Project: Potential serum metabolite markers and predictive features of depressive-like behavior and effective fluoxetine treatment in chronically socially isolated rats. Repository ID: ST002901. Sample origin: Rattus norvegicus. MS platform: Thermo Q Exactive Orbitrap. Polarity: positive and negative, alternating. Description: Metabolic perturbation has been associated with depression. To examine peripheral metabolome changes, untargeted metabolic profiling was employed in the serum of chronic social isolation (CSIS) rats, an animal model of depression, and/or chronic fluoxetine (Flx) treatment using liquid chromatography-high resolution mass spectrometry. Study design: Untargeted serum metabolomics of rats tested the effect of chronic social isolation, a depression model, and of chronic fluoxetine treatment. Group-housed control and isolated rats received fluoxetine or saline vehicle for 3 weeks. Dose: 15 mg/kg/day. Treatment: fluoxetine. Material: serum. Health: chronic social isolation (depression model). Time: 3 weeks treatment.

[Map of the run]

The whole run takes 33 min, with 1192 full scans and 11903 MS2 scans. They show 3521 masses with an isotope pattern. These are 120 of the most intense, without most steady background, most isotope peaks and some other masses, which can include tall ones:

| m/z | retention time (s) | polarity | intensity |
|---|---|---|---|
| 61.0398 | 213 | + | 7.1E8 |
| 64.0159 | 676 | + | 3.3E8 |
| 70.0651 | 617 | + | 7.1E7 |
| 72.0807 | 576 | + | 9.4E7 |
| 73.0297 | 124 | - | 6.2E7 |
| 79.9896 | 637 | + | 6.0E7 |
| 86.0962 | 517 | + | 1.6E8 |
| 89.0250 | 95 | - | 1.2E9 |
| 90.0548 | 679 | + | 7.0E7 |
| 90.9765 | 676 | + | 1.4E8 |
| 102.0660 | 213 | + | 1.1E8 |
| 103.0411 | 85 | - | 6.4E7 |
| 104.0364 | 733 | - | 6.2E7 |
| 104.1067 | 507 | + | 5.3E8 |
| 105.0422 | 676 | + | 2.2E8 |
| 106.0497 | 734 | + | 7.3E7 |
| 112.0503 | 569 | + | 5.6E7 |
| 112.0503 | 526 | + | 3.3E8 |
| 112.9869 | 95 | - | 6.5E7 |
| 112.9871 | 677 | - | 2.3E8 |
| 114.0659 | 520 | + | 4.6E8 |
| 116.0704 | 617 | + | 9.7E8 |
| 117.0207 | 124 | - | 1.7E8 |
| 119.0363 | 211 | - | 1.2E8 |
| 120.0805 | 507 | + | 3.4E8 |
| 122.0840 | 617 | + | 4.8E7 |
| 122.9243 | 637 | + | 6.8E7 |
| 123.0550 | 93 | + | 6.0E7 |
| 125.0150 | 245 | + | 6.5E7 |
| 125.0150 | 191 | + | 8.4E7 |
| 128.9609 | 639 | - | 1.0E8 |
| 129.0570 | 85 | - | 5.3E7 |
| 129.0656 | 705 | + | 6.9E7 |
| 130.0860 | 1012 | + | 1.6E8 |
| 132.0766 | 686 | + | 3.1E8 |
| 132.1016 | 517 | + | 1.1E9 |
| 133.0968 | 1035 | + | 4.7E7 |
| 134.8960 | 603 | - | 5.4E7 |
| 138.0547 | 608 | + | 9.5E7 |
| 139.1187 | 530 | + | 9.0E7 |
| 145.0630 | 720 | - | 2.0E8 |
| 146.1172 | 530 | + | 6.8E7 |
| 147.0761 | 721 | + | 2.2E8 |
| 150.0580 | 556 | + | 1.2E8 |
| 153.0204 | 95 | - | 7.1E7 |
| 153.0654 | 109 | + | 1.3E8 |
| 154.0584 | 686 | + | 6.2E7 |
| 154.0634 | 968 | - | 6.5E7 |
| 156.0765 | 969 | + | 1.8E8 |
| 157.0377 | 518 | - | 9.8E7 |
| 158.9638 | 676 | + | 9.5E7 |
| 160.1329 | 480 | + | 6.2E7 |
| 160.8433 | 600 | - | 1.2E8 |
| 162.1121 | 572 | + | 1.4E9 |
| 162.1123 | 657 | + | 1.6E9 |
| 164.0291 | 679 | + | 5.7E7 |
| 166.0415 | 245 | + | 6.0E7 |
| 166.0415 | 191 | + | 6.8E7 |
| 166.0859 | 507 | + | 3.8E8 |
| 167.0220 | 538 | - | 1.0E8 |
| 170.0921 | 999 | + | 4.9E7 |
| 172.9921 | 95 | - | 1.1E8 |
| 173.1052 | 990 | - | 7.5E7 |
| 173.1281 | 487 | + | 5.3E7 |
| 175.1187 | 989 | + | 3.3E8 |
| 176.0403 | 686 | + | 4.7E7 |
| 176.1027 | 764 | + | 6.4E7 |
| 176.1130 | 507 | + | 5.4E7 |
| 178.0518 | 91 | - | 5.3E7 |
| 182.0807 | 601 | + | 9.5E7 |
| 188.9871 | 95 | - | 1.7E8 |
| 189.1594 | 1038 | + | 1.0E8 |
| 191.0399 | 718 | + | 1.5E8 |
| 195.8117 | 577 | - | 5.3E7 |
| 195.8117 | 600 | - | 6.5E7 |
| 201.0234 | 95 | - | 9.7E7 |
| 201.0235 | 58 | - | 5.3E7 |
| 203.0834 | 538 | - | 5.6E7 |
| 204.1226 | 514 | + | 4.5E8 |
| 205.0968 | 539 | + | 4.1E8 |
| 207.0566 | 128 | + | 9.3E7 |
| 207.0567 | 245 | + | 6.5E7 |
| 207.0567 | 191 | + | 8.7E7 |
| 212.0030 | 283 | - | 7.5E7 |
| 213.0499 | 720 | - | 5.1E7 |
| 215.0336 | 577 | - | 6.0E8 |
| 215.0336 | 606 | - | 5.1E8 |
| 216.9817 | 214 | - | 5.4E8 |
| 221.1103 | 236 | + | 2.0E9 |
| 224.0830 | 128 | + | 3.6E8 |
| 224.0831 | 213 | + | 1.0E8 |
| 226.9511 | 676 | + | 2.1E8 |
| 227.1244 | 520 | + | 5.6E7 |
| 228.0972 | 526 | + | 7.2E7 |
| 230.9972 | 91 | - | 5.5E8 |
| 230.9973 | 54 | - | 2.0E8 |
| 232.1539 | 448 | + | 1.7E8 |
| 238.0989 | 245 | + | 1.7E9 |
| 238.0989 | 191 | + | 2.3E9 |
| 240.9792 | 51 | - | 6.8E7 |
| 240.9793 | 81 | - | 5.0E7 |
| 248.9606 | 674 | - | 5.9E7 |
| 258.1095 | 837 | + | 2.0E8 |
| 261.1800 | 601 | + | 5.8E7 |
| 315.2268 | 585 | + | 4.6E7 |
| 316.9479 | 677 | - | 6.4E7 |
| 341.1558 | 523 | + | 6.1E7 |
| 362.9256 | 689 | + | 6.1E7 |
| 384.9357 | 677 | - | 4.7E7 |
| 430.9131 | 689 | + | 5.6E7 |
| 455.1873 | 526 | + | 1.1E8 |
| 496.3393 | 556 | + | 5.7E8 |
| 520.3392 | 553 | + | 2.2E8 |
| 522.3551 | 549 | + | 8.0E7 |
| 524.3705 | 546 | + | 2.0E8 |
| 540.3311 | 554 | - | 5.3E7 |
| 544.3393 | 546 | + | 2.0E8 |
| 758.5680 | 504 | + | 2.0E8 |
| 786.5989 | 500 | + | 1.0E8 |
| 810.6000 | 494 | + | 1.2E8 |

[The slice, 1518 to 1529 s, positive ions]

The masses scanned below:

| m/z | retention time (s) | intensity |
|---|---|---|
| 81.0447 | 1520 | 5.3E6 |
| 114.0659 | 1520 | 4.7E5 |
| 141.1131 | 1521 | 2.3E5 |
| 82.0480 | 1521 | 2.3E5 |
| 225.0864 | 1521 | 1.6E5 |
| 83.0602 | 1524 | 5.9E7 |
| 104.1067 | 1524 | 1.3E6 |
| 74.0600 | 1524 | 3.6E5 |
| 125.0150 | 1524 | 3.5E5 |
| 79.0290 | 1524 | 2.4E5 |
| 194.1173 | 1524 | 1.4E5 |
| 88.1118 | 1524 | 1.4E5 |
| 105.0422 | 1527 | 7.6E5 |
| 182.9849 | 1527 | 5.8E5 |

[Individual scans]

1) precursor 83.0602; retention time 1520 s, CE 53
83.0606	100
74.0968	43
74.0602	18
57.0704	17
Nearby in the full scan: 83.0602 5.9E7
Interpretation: The ion is C4H7N2+. This scan alone may not settle the call.

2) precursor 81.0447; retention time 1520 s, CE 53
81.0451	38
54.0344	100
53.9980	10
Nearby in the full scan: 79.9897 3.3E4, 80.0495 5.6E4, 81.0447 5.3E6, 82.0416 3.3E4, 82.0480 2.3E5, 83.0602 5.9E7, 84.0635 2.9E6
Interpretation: C4H5N2+; most likely C4H4N2 as [M+H]+. No structure assigned. (p = 0.88).
Structure candidates for C4H4N2 [M+H]+, most likely first: 0.29 Pyrimidine, c1cncnc1 | 0.07 Pyridazine, c1ccnnc1 | 0.07 Pyrazine, c1cnccn1 | 0.57 not listed
Fragment ions: 54.0344 C3H4N+ (loss of HCN) | 81.0451 C4H5N2+ precursor

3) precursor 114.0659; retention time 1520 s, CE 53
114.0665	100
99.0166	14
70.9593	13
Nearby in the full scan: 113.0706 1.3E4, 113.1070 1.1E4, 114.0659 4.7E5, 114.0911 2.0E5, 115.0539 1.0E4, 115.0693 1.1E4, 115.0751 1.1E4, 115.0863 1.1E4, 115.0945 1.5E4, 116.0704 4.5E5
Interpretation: The ion is C4H8N3O+. This scan alone may not settle the call.

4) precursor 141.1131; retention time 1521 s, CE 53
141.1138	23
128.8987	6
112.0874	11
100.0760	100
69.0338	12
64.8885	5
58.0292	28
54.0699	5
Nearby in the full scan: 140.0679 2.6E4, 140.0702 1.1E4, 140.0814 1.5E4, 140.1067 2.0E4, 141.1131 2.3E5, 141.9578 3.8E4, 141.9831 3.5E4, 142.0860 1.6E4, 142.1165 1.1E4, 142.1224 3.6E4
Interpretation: Tentative composition C6H13N4+. Some main peaks are unassigned, so the spectrum may be mixed.

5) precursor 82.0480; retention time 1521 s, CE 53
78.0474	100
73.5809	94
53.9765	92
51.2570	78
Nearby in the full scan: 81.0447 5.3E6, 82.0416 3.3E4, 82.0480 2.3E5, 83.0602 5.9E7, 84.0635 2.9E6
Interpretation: The ion is C4H5N2+. The selected precursor is its M+1 isotope peak.

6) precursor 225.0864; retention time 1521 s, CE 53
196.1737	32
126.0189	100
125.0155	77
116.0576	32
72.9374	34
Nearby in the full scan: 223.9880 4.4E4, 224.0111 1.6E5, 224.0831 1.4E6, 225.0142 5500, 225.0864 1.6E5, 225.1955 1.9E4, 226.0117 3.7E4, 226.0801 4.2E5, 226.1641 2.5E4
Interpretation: The ion is C12H15ClNO+. The selected precursor is its M+1 isotope peak.

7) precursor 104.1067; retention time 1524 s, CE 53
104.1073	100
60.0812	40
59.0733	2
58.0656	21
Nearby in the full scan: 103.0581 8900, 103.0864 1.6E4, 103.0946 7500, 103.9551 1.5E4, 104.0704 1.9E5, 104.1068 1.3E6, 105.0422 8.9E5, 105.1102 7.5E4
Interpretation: Tentatively Choline, C[N+](C)(C)CCO (C5H14NO, [M]+). (p = 0.67). Likely class: Organonitrogen compounds.
Structure candidates for C5H14NO [M]+, most likely first: 0.67 Choline, C[N+](C)(C)CCO | 0.33 not listed
Fragment ions: 58.0656 C3H8N+ (loss of C2H6O) | 60.0812 C3H10N+ (loss of C2H4O) | 104.1073 C5H14NO+ precursor

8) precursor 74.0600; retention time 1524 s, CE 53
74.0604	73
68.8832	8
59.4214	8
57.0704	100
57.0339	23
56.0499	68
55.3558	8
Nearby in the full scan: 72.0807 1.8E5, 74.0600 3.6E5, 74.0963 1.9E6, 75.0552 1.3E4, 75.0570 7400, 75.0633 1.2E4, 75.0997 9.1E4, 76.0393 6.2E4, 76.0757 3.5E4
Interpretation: C3H8NO+; most likely C3H7NO as [M+H]+. No structure assigned. The spectrum may be mixed.

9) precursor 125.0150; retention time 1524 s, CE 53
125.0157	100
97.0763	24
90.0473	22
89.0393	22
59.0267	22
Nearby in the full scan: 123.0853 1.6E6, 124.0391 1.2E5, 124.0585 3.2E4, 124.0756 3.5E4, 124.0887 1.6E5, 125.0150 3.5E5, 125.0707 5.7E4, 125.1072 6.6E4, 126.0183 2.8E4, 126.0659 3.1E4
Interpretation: Tentative composition C7H6Cl+.

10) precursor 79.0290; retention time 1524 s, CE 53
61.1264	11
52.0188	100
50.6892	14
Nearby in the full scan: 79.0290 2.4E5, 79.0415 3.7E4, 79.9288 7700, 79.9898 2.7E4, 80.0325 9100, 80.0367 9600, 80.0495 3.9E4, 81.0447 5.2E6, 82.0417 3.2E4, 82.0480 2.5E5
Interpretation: C4H3N2+; most likely C4H2N2 as [M+H]+. No structure assigned. This scan alone may not settle the call. (p = 0.80).
Fragment ions: 52.0188 C3H2N+ (loss of HCN)

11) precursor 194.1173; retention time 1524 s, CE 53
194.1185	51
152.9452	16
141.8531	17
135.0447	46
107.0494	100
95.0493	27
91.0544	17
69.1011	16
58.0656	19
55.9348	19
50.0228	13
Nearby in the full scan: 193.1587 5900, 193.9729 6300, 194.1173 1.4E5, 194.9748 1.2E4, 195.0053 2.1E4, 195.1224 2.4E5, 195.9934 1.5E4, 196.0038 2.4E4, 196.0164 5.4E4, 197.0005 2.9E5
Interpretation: Precursor loses C3H9N to 135.0447. No confident formula. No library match.

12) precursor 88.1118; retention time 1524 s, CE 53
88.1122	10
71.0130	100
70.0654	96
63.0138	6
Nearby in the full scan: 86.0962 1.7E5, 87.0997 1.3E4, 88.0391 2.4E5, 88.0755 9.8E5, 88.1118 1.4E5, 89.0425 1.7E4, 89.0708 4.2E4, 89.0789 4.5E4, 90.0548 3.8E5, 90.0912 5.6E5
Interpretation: The ion is C5H14N+. The spectrum may be mixed.

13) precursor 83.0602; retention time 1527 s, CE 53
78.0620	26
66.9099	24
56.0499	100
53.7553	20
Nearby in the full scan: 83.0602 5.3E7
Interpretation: C4H7N2+; most likely C4H6N2 as [M+H]+. No structure assigned. (p = 0.77).
Structure candidates for C4H6N2 [M+H]+, most likely first: 0.41 Fomepizole, Cc1cn[nH]c1 | 0.12 1-Methylimidazole, Cn1ccnc1 | 0.05 4-methylimidazole, Cc1cnc[nH]1 | 0.42 not listed
Fragment ions: 56.0499 C3H6N+ (loss of HCN)

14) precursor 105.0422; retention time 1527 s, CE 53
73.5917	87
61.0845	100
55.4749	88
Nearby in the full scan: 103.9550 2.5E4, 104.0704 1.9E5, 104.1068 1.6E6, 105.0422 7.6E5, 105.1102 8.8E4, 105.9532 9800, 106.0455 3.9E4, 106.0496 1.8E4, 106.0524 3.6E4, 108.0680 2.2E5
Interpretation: The ion is C4H6N2Na+. Another ion of the same compound would help confirm this.

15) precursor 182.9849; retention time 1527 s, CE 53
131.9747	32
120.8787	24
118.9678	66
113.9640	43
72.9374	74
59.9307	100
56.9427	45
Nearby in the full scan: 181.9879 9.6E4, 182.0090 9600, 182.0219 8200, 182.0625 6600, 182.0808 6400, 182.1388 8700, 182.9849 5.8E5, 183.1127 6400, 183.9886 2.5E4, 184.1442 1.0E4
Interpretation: Likely inorganic or metal-containing ion. (p = 0.80)

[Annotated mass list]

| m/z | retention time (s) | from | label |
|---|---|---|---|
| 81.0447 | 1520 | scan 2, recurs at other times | probably C4H4N2 [M+H]+ (perhaps background, or a peak's tail) |
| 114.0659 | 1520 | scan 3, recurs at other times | probably C4H8N3O+ (perhaps background, or a peak's tail) |
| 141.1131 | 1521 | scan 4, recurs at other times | tentatively C6H13N4+ (the spectrum may be mixed) (perhaps background, or a peak's tail) |
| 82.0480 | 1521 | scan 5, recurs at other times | perhaps an isotope peak of C4H5N2+ (perhaps background, or a peak's tail) |
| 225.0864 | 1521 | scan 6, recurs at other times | perhaps an isotope peak of C12H15ClNO+ (perhaps background, or a peak's tail) |
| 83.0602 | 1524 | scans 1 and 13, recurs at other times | probably C4H6N2 [M+H]+ (perhaps background, or a peak's tail) |
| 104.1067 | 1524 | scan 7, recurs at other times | tentatively Choline, C5H14NO [M]+ (perhaps background, or a peak's tail) |
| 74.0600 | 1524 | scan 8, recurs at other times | probably C3H7NO [M+H]+ (the spectrum may be mixed) (perhaps background, or a peak's tail) |
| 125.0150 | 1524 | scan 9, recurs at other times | tentatively C7H6Cl+ (perhaps background, or a peak's tail) |
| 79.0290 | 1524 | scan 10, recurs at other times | probably C4H2N2 [M+H]+ (perhaps background, or a peak's tail) |
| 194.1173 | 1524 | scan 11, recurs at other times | unassigned (perhaps background, or a peak's tail) |
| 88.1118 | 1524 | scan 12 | probably C5H14N+ (the spectrum may be mixed) |
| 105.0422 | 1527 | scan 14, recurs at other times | probably C4H6N2Na+ (perhaps background, or a peak's tail) |
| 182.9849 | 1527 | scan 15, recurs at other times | probably an inorganic or metal-containing ion (perhaps background, or a peak's tail) |